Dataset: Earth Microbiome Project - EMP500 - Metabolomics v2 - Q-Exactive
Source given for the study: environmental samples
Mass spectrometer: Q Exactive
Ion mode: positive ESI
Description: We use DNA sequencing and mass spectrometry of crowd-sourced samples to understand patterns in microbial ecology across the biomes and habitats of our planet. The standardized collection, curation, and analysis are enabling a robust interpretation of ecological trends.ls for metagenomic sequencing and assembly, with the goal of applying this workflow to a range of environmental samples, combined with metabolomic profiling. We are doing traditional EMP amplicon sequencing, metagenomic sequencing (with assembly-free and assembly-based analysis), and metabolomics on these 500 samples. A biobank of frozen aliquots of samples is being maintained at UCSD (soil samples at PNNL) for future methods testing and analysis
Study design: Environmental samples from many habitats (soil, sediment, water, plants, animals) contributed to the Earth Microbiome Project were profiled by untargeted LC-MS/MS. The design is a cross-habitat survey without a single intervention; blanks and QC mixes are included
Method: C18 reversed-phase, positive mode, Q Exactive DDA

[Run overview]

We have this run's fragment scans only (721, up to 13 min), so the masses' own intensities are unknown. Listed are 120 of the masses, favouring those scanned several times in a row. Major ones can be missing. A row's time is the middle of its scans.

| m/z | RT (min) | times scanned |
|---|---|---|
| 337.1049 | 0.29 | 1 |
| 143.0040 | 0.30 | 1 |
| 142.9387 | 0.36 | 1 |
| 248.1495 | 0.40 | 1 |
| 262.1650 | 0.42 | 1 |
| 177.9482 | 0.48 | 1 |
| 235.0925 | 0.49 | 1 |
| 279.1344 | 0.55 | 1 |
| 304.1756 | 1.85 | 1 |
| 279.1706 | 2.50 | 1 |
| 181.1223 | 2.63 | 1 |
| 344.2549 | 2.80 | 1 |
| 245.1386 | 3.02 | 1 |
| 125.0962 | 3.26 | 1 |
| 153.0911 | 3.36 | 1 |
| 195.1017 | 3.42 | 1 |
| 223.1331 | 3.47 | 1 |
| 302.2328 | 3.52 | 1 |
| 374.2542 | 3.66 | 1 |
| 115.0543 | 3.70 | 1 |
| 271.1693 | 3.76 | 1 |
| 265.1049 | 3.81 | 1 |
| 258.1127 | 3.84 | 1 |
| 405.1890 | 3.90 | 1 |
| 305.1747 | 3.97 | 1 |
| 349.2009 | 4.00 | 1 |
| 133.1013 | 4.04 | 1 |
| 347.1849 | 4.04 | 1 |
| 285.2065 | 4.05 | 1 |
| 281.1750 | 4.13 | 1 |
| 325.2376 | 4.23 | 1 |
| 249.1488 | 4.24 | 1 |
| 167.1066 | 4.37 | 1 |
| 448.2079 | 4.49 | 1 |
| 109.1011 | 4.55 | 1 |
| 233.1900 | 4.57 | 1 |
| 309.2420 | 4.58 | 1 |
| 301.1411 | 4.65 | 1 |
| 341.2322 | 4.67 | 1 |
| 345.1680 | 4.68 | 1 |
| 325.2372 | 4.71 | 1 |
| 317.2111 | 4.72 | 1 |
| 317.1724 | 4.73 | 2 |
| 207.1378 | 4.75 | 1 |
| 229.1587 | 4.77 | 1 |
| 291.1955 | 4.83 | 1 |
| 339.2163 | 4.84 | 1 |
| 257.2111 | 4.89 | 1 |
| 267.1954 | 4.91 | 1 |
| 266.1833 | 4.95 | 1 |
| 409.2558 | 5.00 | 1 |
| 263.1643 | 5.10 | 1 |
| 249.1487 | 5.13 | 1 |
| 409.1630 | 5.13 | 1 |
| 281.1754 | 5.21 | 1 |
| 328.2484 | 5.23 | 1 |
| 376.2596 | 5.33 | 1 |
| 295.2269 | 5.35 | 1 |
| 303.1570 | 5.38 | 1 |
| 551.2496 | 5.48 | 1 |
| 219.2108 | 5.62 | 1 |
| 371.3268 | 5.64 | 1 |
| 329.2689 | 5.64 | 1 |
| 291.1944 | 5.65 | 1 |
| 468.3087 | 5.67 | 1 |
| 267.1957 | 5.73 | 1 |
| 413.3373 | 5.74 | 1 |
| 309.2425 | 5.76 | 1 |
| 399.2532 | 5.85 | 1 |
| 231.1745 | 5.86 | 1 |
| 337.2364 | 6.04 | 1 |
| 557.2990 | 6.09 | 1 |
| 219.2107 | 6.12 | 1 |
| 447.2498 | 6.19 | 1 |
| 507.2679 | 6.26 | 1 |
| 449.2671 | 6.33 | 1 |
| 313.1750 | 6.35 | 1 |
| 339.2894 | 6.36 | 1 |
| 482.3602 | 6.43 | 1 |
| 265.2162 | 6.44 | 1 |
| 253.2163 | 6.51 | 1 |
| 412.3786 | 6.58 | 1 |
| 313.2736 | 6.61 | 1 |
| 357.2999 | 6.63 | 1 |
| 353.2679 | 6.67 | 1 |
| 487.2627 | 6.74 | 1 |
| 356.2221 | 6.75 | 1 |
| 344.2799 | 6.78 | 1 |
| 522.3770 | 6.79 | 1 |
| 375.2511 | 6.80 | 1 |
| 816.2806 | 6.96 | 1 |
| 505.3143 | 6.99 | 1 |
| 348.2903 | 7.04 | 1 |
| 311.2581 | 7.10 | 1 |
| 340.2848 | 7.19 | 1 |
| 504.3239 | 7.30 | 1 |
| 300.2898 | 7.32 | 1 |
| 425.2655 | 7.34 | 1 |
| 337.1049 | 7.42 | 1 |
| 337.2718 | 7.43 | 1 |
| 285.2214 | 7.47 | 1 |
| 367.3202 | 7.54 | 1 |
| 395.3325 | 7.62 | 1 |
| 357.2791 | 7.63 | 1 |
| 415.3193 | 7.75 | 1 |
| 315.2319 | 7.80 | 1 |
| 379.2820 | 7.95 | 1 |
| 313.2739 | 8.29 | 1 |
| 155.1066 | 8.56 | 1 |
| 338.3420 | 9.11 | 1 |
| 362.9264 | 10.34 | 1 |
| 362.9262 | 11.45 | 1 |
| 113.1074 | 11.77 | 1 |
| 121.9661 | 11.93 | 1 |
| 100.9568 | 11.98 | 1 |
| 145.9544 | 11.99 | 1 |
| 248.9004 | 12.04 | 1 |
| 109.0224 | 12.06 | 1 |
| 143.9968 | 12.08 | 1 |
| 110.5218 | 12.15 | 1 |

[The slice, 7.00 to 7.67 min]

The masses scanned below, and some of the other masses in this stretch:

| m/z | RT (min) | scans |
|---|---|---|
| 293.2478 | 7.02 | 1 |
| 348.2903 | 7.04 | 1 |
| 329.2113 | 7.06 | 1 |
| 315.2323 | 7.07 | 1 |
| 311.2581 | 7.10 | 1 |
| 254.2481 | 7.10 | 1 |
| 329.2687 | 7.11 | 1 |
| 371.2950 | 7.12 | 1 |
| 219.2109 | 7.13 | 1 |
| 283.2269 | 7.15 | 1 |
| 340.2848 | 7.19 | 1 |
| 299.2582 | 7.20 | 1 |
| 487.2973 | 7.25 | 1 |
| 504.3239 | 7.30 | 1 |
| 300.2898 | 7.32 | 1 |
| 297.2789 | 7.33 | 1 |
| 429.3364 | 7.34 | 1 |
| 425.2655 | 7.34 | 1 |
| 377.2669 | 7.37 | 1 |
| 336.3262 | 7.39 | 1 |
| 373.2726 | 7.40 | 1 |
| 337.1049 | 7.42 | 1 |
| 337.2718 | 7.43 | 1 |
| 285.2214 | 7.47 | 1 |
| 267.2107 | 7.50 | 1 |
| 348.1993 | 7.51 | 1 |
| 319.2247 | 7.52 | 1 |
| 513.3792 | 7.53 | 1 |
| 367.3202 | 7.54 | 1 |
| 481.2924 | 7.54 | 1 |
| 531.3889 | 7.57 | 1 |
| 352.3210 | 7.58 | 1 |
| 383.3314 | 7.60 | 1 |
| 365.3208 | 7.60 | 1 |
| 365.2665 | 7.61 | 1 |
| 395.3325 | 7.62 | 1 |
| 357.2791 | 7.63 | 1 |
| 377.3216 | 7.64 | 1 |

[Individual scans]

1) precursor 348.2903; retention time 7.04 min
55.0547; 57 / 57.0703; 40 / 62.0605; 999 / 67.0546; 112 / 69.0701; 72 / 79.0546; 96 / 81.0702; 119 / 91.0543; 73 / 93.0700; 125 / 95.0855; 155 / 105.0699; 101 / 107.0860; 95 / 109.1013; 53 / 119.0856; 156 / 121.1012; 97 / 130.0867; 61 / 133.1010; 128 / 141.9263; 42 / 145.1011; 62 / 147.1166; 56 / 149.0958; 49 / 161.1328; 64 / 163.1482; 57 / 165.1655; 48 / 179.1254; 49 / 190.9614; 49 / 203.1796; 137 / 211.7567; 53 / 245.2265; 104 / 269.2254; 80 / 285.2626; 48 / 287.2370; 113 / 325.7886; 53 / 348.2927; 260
Lipid: NAE 20:4 (C22H37NO2, [M+H]+).
Annotated peaks: 55.0547 = C4H7+ | 57.0703 = C4H9+ | 62.0605 = C2H8NO+ | 67.0546 = C5H7+ | 69.0701 = C5H9+ | 79.0546 = C6H7+ | 81.0702 = C6H9+ | 91.0543 = C7H7+ | 93.0700 = C7H9+ | 95.0855 = C7H11+ | 105.0699 = C8H9+ | 107.0860 = C8H11+ | 109.1013 = C8H13+ | 119.0856 = C9H11+ | 130.0867 = C6H12NO2+ | 133.1010 = C10H13+ | 145.1011 = C11H13+ | 147.1166 = C11H15+ | 149.0958 = C10H13O+ (loss of C12H25NO) | 161.1328 = C12H17+ (loss of C10H21NO2) | 163.1482 = C12H19+ (loss of C10H19NO2) | 203.1796 = C15H23+ (loss of C7H15NO2) | 245.2265 = C18H29+ (loss of C4H9NO2) | 287.2370 = C20H31O+ (loss of C2H7NO) | 348.2927 = C22H38NO2+ precursor

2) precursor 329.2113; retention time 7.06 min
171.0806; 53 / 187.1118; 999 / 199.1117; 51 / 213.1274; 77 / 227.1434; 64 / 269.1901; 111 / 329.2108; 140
Composition C21H29O3+; not identified further. Estimated probability 1.00.
Annotated peaks: 171.0806 = C12H11O+ (loss of C9H18O2) | 187.1118 = C13H15O+ (loss of C8H14O2) | 199.1117 = C14H15O+ (loss of C7H14O2) | 213.1274 = C15H17O+ (loss of C6H12O2) | 227.1434 = C16H19O+ (loss of C5H10O2) | 269.1901 = C19H25O+ (loss of C2H4O2) | 329.2108 = C21H29O3+ precursor

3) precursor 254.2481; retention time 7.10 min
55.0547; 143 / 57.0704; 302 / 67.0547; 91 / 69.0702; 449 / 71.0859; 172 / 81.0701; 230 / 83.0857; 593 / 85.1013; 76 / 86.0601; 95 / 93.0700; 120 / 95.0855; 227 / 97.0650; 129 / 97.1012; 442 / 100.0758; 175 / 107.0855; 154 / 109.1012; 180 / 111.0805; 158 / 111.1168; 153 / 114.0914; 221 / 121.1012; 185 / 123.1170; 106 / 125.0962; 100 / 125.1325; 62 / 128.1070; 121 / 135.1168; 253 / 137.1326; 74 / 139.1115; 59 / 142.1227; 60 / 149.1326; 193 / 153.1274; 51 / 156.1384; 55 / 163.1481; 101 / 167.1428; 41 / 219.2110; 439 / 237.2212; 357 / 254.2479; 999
Ion C16H32NO+, likely [M+H]+ of C16H31NO; structure open. Estimated probability 0.75.
Annotated peaks: 55.0547 = C4H7+ (loss of C12H25NO) | 57.0704 = C4H9+ (loss of C12H23NO) | 67.0547 = C5H7+ (loss of C11H25NO) | 69.0702 = C5H9+ (loss of C11H23NO) | 71.0859 = C5H11+ (loss of C11H21NO) | 81.0701 = C6H9+ (loss of C10H23NO) | 83.0857 = C6H11+ (loss of C10H21NO) | 85.1013 = C6H13+ (loss of C10H19NO) | 86.0601 = C4H8NO+ (loss of C12H24) | 93.0700 = C7H9+ | 95.0855 = C7H11+ (loss of C9H21NO) | 97.0650 = C6H9O+ (loss of C10H23N) | 97.1012 = C7H13+ (loss of C9H19NO) | 100.0758 = C5H10NO+ (loss of C11H22) | 107.0855 = C8H11+ | 109.1012 = C8H13+ (loss of C8H19NO) | 111.0805 = C7H11O+ (loss of C9H21N) | 111.1168 = C8H15+ (loss of C8H17NO) | 114.0914 = C6H12NO+ (loss of C10H20) | 123.1170 = C9H15+ (loss of C7H17NO) | 125.0962 = C8H13O+ (loss of C8H19N) | 125.1325 = C9H17+ (loss of C7H15NO) | 128.1070 = C7H14NO+ (loss of C9H18) | 135.1168 = C10H15+ | 137.1326 = C10H17+ (loss of C6H15NO) | 139.1115 = C9H15O+ (loss of C7H17N) | 142.1227 = C8H16NO+ (loss of C8H16) | 153.1274 = C10H17O+ (loss of C6H15N) | 156.1384 = C9H18NO+ (loss of C7H14) | 167.1428 = C11H19O+ (loss of C5H13N) | 219.2110 = C16H27+ (loss of H2O + NH3) | 237.2212 = C16H29O+ (loss of NH3) | 254.2479 = C16H32NO+ precursor

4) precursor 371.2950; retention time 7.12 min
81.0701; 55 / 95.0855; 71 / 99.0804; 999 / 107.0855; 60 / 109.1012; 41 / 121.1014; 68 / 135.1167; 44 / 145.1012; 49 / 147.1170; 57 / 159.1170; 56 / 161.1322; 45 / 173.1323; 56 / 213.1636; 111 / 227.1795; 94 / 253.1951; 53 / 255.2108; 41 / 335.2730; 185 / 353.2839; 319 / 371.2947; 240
Composition C25H39O2+; not identified further. Estimated probability 1.00.
Candidates, with the chance of each: CC(=O)CCC(C)C1CCC2=C3CCC4CC(O)CCC4(C)C3CC(O)C21C as [M+H-H2O]+, p=10% | CC(=O)CCC(C)C1CCC2C3C(O)CC4CC(=O)CCC4(C)C3CCC12C as [M+H-H2O]+, p=8% | 26,27-dinor-3,6,12-trihydroxy-5-cholestan-24-one, CC(=O)CCC(C)C1CCC2C3C(O)CC4CC(O)CCC4(C)C3CC(O)C12C as [M+H-2H2O]+, p=8% | CC(C=O)CC(C)C1CCC2C3C(O)CC4CC(O)CCC4(C)C3CC(O)C12C as [M+H-2H2O]+, p=4% | CC(=O)CCC(C)C1=CCC2C3CC=C4CC(O)CCC4(C)C3CCC12C as [M+H]+, p=3% | none of these, p=67%
Annotated peaks: 81.0701 = C6H9+ | 95.0855 = C7H11+ | 99.0804 = C6H11O+ | 107.0855 = C8H11+ | 109.1012 = C8H13+ | 135.1167 = C10H15+ | 145.1012 = C11H13+ | 147.1170 = C11H15+ | 159.1170 = C12H15+ | 161.1322 = C12H17+ | 173.1323 = C13H17+ (loss of C12H22O2) | 213.1636 = C16H21+ (loss of C9H18O2) | 227.1795 = C17H23+ (loss of C8H16O2) | 253.1951 = C19H25+ (loss of C6H14O2) | 255.2108 = C19H27+ (loss of C6H12O2) | 335.2730 = C25H35+ (loss of 2 H2O) | 353.2839 = C25H37O+ (loss of H2O) | 371.2947 = C25H39O2+ precursor

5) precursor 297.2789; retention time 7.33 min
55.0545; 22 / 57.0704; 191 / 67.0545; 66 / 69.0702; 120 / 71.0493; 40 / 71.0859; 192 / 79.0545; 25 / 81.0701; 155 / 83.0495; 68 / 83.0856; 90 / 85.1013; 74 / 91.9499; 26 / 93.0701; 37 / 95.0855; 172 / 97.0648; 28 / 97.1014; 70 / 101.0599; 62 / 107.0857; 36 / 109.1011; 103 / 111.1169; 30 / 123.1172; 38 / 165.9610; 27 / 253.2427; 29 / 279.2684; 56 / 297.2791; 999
Composition C19H37O2+; not identified further. Estimated probability 1.00.
Annotated peaks: 55.0545 = C4H7+ | 57.0704 = C4H9+ | 67.0545 = C5H7+ | 69.0702 = C5H9+ | 71.0493 = C4H7O+ | 71.0859 = C5H11+ | 79.0545 = C6H7+ | 81.0701 = C6H9+ | 83.0495 = C5H7O+ | 83.0856 = C6H11+ | 85.1013 = C6H13+ | 93.0701 = C7H9+ | 95.0855 = C7H11+ | 97.0648 = C6H9O+ | 97.1014 = C7H13+ | 101.0599 = C5H9O2+ (loss of C14H28) | 107.0857 = C8H11+ | 109.1011 = C8H13+ (loss of C11H24O2) | 111.1169 = C8H15+ (loss of C11H22O2) | 123.1172 = C9H15+ (loss of C10H22O2) | 279.2684 = C19H35O+ (loss of H2O) | 297.2791 = C19H37O2+ precursor

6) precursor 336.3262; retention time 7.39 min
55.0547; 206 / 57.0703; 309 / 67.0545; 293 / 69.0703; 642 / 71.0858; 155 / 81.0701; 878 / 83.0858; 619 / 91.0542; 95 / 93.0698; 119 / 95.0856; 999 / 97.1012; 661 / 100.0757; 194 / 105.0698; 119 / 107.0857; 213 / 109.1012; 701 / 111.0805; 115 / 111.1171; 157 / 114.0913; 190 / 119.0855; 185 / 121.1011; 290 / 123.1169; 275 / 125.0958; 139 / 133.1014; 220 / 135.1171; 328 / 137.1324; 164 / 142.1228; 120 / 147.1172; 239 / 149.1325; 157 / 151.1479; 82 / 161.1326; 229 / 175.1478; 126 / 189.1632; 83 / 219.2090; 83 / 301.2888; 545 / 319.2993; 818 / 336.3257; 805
Ion C22H42NO+, likely [M+H]+ of C22H41NO; structure open. Estimated probability 0.94.
Annotated peaks: 55.0547 = C4H7+ | 57.0703 = C4H9+ | 67.0545 = C5H7+ | 69.0703 = C5H9+ | 71.0858 = C5H11+ | 81.0701 = C6H9+ | 83.0858 = C6H11+ | 91.0542 = C7H7+ | 93.0698 = C7H9+ | 95.0856 = C7H11+ | 97.1012 = C7H13+ | 100.0757 = C5H10NO+ | 105.0698 = C8H9+ | 107.0857 = C8H11+ | 109.1012 = C8H13+ | 111.0805 = C7H11O+ | 111.1171 = C8H15+ | 114.0913 = C6H12NO+ | 119.0855 = C9H11+ | 123.1169 = C9H15+ | 125.0958 = C8H13O+ | 133.1014 = C10H13+ | 135.1171 = C10H15+ | 137.1324 = C10H17+ (loss of C12H25NO) | 142.1228 = C8H16NO+ (loss of C14H26) | 147.1172 = C11H15+ | 149.1325 = C11H17+ (loss of C11H25NO) | 151.1479 = C11H19+ (loss of C11H23NO) | 161.1326 = C12H17+ | 175.1478 = C13H19+ | 301.2888 = C22H37+ (loss of H2O + NH3) | 319.2993 = C22H39O+ (loss of NH3) | 336.3257 = C22H42NO+ precursor

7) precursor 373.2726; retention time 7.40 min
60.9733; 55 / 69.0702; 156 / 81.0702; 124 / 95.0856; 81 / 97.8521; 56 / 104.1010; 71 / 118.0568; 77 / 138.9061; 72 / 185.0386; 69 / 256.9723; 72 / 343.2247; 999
Tentative composition C24H37O3+. A better scan would help confirm this.

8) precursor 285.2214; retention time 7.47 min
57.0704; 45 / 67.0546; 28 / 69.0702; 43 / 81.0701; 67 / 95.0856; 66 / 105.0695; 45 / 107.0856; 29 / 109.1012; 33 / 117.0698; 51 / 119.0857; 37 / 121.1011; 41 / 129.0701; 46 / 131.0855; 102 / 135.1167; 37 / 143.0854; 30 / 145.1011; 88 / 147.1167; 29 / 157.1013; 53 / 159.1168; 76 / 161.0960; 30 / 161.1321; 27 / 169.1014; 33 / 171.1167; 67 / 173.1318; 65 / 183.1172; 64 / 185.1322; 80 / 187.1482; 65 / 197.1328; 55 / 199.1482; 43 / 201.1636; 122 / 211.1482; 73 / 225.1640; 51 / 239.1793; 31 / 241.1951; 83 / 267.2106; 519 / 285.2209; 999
Composition C20H29O+; not identified further. Estimated probability 1.00.
Annotated peaks: 57.0704 = C4H9+ | 67.0546 = C5H7+ | 69.0702 = C5H9+ | 81.0701 = C6H9+ | 95.0856 = C7H11+ (loss of C13H18O) | 105.0695 = C8H9+ (loss of C12H20O) | 107.0856 = C8H11+ (loss of C12H18O) | 109.1012 = C8H13+ (loss of C12H16O) | 117.0698 = C9H9+ (loss of C11H20O) | 119.0857 = C9H11+ (loss of C11H18O) | 129.0701 = C10H9+ (loss of C10H20O) | 131.0855 = C10H11+ (loss of C10H18O) | 135.1167 = C10H15+ (loss of C10H14O) | 143.0854 = C11H11+ (loss of C9H18O) | 145.1011 = C11H13+ (loss of C9H16O) | 147.1167 = C11H15+ (loss of C9H14O) | 157.1013 = C12H13+ (loss of C8H16O) | 159.1168 = C12H15+ (loss of C8H14O) | 161.0960 = C11H13O+ (loss of C9H16) | 161.1321 = C12H17+ (loss of C8H12O) | 169.1014 = C13H13+ (loss of C7H16O) | 171.1167 = C13H15+ (loss of C7H14O) | 173.1318 = C13H17+ (loss of C7H12O) | 183.1172 = C14H15+ (loss of C6H14O) | 185.1322 = C14H17+ (loss of C6H12O) | 187.1482 = C14H19+ (loss of C6H10O) | 197.1328 = C15H17+ (loss of C5H12O) | 199.1482 = C15H19+ (loss of C5H10O) | 201.1636 = C15H21+ (loss of C5H8O) | 211.1482 = C16H19+ (loss of C4H10O) | 225.1640 = C17H21+ (loss of C3H8O) | 239.1793 = C18H23+ (loss of C2H6O) | 241.1951 = C18H25+ (loss of C2H4O) | 267.2106 = C20H27+ (loss of H2O) | 285.2209 = C20H29O+ precursor

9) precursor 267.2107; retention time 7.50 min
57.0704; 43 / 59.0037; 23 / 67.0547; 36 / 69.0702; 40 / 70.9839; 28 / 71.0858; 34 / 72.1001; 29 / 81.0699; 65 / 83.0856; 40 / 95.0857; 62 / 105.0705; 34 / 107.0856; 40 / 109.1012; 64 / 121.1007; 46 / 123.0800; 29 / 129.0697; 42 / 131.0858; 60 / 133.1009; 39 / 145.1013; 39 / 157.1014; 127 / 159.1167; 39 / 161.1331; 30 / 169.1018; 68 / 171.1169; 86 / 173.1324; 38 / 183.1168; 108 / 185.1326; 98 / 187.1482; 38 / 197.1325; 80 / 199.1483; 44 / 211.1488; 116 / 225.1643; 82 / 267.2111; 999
Composition C20H27+; not identified further. Estimated probability 1.00.
Annotated peaks: 57.0704 = C4H9+ | 67.0547 = C5H7+ | 69.0702 = C5H9+ (loss of C15H18) | 71.0858 = C5H11+ (loss of C15H16) | 81.0699 = C6H9+ (loss of C14H18) | 83.0856 = C6H11+ (loss of C14H16) | 95.0857 = C7H11+ (loss of C13H16) | 105.0705 = C8H9+ (loss of C12H18) | 107.0856 = C8H11+ (loss of C12H16) | 109.1012 = C8H13+ (loss of C12H14) | 129.0697 = C10H9+ (loss of C10H18) | 131.0858 = C10H11+ (loss of C10H16) | 133.1009 = C10H13+ (loss of C10H14) | 145.1013 = C11H13+ (loss of C9H14) | 157.1014 = C12H13+ (loss of C8H14) | 159.1167 = C12H15+ (loss of C8H12) | 161.1331 = C12H17+ (loss of C8H10) | 169.1018 = C13H13+ (loss of C7H14) | 171.1169 = C13H15+ (loss of C7H12) | 173.1324 = C13H17+ (loss of C7H10) | 183.1168 = C14H15+ (loss of C6H12) | 185.1326 = C14H17+ (loss of C6H10) | 187.1482 = C14H19+ (loss of C6H8) | 197.1325 = C15H17+ (loss of C5H10) | 199.1483 = C15H19+ (loss of C5H8) | 211.1488 = C16H19+ (loss of C4H8) | 225.1643 = C17H21+ (loss of C3H6) | 267.2111 = C20H27+ precursor

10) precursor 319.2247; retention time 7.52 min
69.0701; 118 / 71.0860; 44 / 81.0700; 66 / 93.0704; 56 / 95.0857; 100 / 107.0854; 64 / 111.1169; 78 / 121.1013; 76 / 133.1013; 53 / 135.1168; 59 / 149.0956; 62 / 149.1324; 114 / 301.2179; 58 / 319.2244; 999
Composition C18H32NaO3+; not identified further. Another ion of the same compound would help confirm this. Estimated probability 0.96.
Annotated peaks: 69.0701 = C5H9+ | 71.0860 = C5H11+ | 81.0700 = C6H9+ | 93.0704 = C7H9+ | 95.0857 = C7H11+ | 107.0854 = C8H11+ | 111.1169 = C8H15+ | 133.1013 = C10H13+ | 135.1168 = C10H15+ (loss of C8H17NaO3) | 149.0956 = C10H13O+ | 149.1324 = C11H17+ (loss of C7H15NaO3) | 319.2244 = C18H32NaO3+ precursor

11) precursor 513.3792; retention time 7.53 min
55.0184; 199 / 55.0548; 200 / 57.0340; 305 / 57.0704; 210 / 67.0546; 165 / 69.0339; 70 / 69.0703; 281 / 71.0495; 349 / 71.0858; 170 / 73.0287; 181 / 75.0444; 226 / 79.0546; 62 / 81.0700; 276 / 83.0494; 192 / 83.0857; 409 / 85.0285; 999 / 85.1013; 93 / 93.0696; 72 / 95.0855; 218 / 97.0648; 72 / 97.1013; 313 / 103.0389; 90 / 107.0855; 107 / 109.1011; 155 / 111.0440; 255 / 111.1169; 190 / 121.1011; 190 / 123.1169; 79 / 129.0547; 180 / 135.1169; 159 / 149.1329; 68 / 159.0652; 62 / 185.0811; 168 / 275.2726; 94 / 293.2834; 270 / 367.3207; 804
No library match. Formula candidates: C29H53O7+ 0.68. The first would be C29H52O7 as [M+H]+. Under C29H53O7+: assigned ions: 367.3207 C23H43O3+, 293.2834 C20H37O+, 275.2726 C20H35+, 185.0811 C9H13O4+, 159.0652 C7H11O4+, 149.1329 C11H17+, 135.1169 C10H15+, 129.0547 C6H9O3+, 123.1169 C9H15+, 111.1169 C8H15+, 111.0440 C6H7O2+, 109.1011 C8H13+, 107.0855 C8H11+, 103.0389 C4H7O3+, 97.1013 C7H13+, 97.0648 C6H9O+, 95.0855 C7H11+, 93.0696 C7H9+, 85.1013 C6H13+, 85.0285 C4H5O2+, 83.0857 C6H11+, 83.0494 C5H7O+, 81.0700 C6H9+, 79.0546 C6H7+, 75.0444 C3H7O2+, 73.0287 C3H5O2+, 71.0858 C5H11+, 71.0495 C4H7O+, 69.0703 C5H9+, 69.0339 C4H5O+, 67.0546 C5H7+, 57.0704 C4H9+, 57.0340 C3H5O+, 55.0548 C4H7+, 55.0184 C3H3O+. Mass differences fit C6H10O4 to 367.3207.

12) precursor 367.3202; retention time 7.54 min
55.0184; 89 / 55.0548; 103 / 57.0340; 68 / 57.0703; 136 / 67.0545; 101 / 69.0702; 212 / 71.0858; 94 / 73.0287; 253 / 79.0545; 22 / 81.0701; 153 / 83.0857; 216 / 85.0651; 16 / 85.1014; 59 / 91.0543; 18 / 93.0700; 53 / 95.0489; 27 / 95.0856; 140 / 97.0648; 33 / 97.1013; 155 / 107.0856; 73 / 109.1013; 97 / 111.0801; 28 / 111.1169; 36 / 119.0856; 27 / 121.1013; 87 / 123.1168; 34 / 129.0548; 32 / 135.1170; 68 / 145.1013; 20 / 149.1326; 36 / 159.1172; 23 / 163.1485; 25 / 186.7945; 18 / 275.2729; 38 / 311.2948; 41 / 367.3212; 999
Composition C23H43O3+; not identified further. Estimated probability 1.00.
Annotated peaks: 55.0184 = C3H3O+ | 55.0548 = C4H7+ | 57.0340 = C3H5O+ | 57.0703 = C4H9+ | 67.0545 = C5H7+ | 69.0702 = C5H9+ | 71.0858 = C5H11+ | 73.0287 = C3H5O2+ | 79.0545 = C6H7+ | 81.0701 = C6H9+ | 83.0857 = C6H11+ | 85.0651 = C5H9O+ | 85.1014 = C6H13+ | 91.0543 = C7H7+ | 93.0700 = C7H9+ | 95.0489 = C6H7O+ | 95.0856 = C7H11+ | 97.0648 = C6H9O+ | 97.1013 = C7H13+ | 107.0856 = C8H11+ | 109.1013 = C8H13+ | 111.0801 = C7H11O+ | 111.1169 = C8H15+ | 119.0856 = C9H11+ | 123.1168 = C9H15+ | 129.0548 = C6H9O3+ | 135.1170 = C10H15+ | 145.1013 = C11H13+ | 149.1326 = C11H17+ | 159.1172 = C12H15+ | 163.1485 = C12H19+ | 275.2729 = C20H35+ (loss of C3H8O3) | 311.2948 = C20H39O2+ (loss of C3H4O) | 367.3212 = C23H43O3+ precursor

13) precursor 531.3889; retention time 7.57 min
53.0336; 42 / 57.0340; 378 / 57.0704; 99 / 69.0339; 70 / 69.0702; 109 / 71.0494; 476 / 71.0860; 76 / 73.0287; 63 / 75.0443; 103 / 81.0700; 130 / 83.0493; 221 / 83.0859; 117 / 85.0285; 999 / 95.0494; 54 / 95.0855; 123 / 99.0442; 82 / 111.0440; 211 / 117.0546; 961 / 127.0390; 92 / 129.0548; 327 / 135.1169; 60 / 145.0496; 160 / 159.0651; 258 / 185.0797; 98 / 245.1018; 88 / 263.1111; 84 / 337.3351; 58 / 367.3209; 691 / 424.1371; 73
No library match. Formula candidates: C29H55O8+ 0.84. The first would be C29H54O8 as [M+H]+. Under C29H55O8+: peaks explained: 367.3209 C23H43O3+, 245.1018 C11H17O6+, 159.0651 C7H11O4+, 145.0496 C6H9O4+, 135.1169 C10H15+, 129.0548 C6H9O3+, 127.0390 C6H7O3+, 117.0546 C5H9O3+, 111.0440 C6H7O2+, 99.0442 C5H7O2+, 95.0855 C7H11+, 95.0494 C6H7O+, 85.0285 C4H5O2+, 83.0859 C6H11+, 83.0493 C5H7O+, 81.0700 C6H9+, 75.0443 C3H7O2+, 73.0287 C3H5O2+, 71.0860 C5H11+, 71.0494 C4H7O+, 69.0702 C5H9+, 69.0339 C4H5O+, 57.0704 C4H9+, 57.0340 C3H5O+.

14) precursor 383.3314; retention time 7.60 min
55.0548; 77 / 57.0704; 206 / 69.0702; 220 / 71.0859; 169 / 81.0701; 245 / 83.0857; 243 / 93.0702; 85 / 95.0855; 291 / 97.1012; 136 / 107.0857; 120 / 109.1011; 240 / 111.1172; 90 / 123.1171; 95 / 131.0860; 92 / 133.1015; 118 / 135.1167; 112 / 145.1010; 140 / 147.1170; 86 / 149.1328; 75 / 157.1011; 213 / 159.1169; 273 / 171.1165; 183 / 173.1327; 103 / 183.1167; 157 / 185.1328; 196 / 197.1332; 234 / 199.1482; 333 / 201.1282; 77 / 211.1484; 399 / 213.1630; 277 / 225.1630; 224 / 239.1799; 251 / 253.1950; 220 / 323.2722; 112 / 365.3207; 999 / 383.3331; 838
Composition C27H43O+; not identified further. Estimated probability 1.00. Likely class: Steroids and steroid derivatives.
Annotated peaks: 55.0548 = C4H7+ | 57.0704 = C4H9+ | 69.0702 = C5H9+ | 71.0859 = C5H11+ | 81.0701 = C6H9+ | 83.0857 = C6H11+ | 93.0702 = C7H9+ | 95.0855 = C7H11+ | 97.1012 = C7H13+ | 107.0857 = C8H11+ | 109.1011 = C8H13+ | 111.1172 = C8H15+ | 123.1171 = C9H15+ | 131.0860 = C10H11+ | 133.1015 = C10H13+ | 135.1167 = C10H15+ | 145.1010 = C11H13+ | 147.1170 = C11H15+ | 149.1328 = C11H17+ | 157.1011 = C12H13+ | 159.1169 = C12H15+ | 171.1165 = C13H15+ | 173.1327 = C13H17+ | 183.1167 = C14H15+ | 185.1328 = C14H17+ (loss of C13H26O) | 197.1332 = C15H17+ (loss of C12H26O) | 199.1482 = C15H19+ (loss of C12H24O) | 201.1282 = C14H17O+ (loss of C13H26) | 211.1484 = C16H19+ (loss of C11H24O) | 213.1630 = C16H21+ (loss of C11H22O) | 225.1630 = C17H21+ (loss of C10H22O) | 239.1799 = C18H23+ (loss of C9H20O) | 253.1950 = C19H25+ (loss of C8H18O) | 365.3207 = C27H41+ (loss of H2O) | 383.3331 = C27H43O+ precursor

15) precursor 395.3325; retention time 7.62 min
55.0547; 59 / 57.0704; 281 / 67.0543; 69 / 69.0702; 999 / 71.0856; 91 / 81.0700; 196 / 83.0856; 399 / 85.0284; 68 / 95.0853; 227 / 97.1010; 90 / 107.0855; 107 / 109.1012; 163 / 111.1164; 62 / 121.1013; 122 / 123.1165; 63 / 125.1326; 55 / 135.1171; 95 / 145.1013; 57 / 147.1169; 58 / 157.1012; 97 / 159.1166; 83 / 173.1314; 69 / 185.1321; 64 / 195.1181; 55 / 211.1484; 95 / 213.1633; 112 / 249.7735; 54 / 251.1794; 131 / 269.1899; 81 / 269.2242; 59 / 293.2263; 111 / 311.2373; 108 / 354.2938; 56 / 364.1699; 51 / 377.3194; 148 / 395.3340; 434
Composition C28H43O+; not identified further. Estimated probability 1.00.
Candidates, with the chance of each: Cerevisterol, CC(C)C(C)C=CC(C)C1CCC2C3=CC(O)C4(O)CC(O)CCC4(C)C3CCC21C as [M+H-2H2O]+, p=11% | CC(C)=C(C)C=CC(C)C1CCC2C3=CC=C4CC(O)CCC4(C)C3CCC21C as [M+H]+, p=10% | CC(C)=C(C)C=CC(C)C1CCC2C3=CC=C4CCCC(O)C4(C)C3CCC21C as [M+H]+, p=8% | none of these, p=71%
Annotated peaks: 55.0547 = C4H7+ | 57.0704 = C4H9+ | 67.0543 = C5H7+ | 69.0702 = C5H9+ | 71.0856 = C5H11+ | 81.0700 = C6H9+ | 83.0856 = C6H11+ | 95.0853 = C7H11+ | 97.1010 = C7H13+ | 107.0855 = C8H11+ | 109.1012 = C8H13+ | 111.1164 = C8H15+ | 123.1165 = C9H15+ | 125.1326 = C9H17+ | 135.1171 = C10H15+ | 145.1013 = C11H13+ | 147.1169 = C11H15+ | 157.1012 = C12H13+ | 159.1166 = C12H15+ | 185.1321 = C14H17+ | 211.1484 = C16H19+ (loss of C12H24O) | 213.1633 = C16H21+ (loss of C12H22O) | 251.1794 = C19H23+ (loss of C9H20O) | 269.1899 = C19H25O+ (loss of C9H18) | 293.2263 = C22H29+ (loss of C6H14O) | 311.2373 = C22H31O+ (loss of C6H12) | 377.3194 = C28H41+ (loss of H2O) | 395.3340 = C28H43O+ precursor

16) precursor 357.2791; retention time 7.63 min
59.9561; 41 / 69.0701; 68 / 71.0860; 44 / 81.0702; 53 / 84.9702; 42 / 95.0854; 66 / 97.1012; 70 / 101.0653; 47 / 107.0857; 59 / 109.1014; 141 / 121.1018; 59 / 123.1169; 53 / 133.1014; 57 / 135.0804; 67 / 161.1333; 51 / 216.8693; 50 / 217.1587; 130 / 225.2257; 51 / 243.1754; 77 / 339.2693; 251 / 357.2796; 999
Composition C24H37O2+; not identified further. Estimated probability 0.99.
Annotated peaks: 69.0701 = C5H9+ | 71.0860 = C5H11+ | 81.0702 = C6H9+ | 95.0854 = C7H11+ | 97.1012 = C7H13+ | 107.0857 = C8H11+ | 109.1014 = C8H13+ | 123.1169 = C9H15+ | 133.1014 = C10H13+ | 135.0804 = C9H11O+ | 161.1333 = C12H17+ (loss of C12H20O2) | 217.1587 = C15H21O+ (loss of C9H16O) | 243.1754 = C17H23O+ (loss of C7H14O) | 339.2693 = C24H35O+ (loss of H2O) | 357.2796 = C24H37O2+ precursor

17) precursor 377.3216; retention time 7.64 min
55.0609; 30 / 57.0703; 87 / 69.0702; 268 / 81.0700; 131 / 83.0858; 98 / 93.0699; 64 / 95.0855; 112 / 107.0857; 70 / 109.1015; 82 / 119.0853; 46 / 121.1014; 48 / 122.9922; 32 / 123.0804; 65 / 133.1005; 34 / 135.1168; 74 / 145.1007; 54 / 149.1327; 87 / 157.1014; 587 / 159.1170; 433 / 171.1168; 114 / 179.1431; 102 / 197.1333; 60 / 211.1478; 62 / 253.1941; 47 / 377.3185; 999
Composition C28H41+; not identified further. Estimated probability 0.99.
Candidates for C28H44O2 [M+H-2H2O]+, with the chance of each: CC1=C(C=CC2=CCCC3(C)C2CCC3C(C)C=CC(C)C(C)C)CC(O)CC1O, p=6% | CC(C)C(C)C=CC(C)C1CCC2C3=C(CCC21C)C1(C)CCC(O)CC1(O)C=C3 (in silico), p=5% | none of these, p=89%
Annotated peaks: 57.0703 = C4H9+ | 69.0702 = C5H9+ | 81.0700 = C6H9+ | 83.0858 = C6H11+ | 93.0699 = C7H9+ | 95.0855 = C7H11+ | 107.0857 = C8H11+ | 109.1015 = C8H13+ | 119.0853 = C9H11+ | 133.1005 = C10H13+ | 135.1168 = C10H15+ | 145.1007 = C11H13+ | 149.1327 = C11H17+ | 157.1014 = C12H13+ | 159.1170 = C12H15+ | 171.1168 = C13H15+ | 197.1333 = C15H17+ (loss of C13H24) | 211.1478 = C16H19+ (loss of C12H22) | 377.3185 = C28H41+ precursor

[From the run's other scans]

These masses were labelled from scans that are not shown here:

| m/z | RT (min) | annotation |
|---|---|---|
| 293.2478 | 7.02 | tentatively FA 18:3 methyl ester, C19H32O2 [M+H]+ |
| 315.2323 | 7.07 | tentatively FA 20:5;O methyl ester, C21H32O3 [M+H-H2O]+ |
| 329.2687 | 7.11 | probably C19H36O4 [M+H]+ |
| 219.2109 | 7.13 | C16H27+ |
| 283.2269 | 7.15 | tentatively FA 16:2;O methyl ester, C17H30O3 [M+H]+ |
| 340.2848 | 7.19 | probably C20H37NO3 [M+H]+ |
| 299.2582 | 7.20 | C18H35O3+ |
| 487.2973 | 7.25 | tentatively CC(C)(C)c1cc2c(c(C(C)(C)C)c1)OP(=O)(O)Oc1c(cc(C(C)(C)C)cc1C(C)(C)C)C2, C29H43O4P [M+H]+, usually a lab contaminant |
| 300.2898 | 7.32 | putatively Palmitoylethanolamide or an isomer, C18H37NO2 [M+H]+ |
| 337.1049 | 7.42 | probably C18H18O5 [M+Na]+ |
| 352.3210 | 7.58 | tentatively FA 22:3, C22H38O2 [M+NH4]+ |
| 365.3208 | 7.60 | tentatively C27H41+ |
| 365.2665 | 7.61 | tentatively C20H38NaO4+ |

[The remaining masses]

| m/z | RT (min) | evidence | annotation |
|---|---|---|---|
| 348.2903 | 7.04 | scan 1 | NAE 20:4, C22H37NO2 [M+H]+ |
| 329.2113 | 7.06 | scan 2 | C21H29O3+ |
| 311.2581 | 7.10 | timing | probably [M+H-H2O]+ of the molecule that gives 329.2687 (C19H36O4) |
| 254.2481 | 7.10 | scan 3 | probably C16H31NO [M+H]+ |
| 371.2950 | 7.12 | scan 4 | C25H39O2+ |
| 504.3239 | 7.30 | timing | probably [M+NH4]+ of the molecule that gives 487.2973 (C29H43O4P), usually a lab contaminant |
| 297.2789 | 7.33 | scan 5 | C19H37O2+ |
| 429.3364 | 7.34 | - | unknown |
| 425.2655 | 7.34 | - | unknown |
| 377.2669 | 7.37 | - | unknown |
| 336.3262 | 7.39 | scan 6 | probably C22H41NO [M+H]+ |
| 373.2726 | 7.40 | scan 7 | tentatively C24H37O3+ |
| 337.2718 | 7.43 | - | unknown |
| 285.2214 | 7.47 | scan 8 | C20H29O+ |
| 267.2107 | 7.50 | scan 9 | C20H27+ |
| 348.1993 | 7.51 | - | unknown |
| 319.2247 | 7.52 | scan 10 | probably C18H32NaO3+ |
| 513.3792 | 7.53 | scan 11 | unknown |
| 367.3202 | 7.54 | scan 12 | C23H43O3+ |
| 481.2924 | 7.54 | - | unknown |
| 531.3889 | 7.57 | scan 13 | unknown |
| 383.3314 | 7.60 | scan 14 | C27H43O+ |
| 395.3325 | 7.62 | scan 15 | C28H43O+ |
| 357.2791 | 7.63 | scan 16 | C24H37O2+ |
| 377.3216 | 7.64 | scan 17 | C28H41+ |

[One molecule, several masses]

- At 7.11 min, 2 masses probably come from one molecule, C19H36O4: 329.2687 [M+H]+ and 311.2581 [M+H-H2O]+.
- At 7.25 min, 2 masses probably come from one molecule, tentatively CC(C)(C)c1cc2c(c(C(C)(C)C)c1)OP(=O)(O)Oc1c(cc(C(C)(C)C)cc1C(C)(C)C)C2 (C29H43O4P), usually a lab contaminant: 487.2973 [M+H]+ and 504.3239 [M+NH4]+.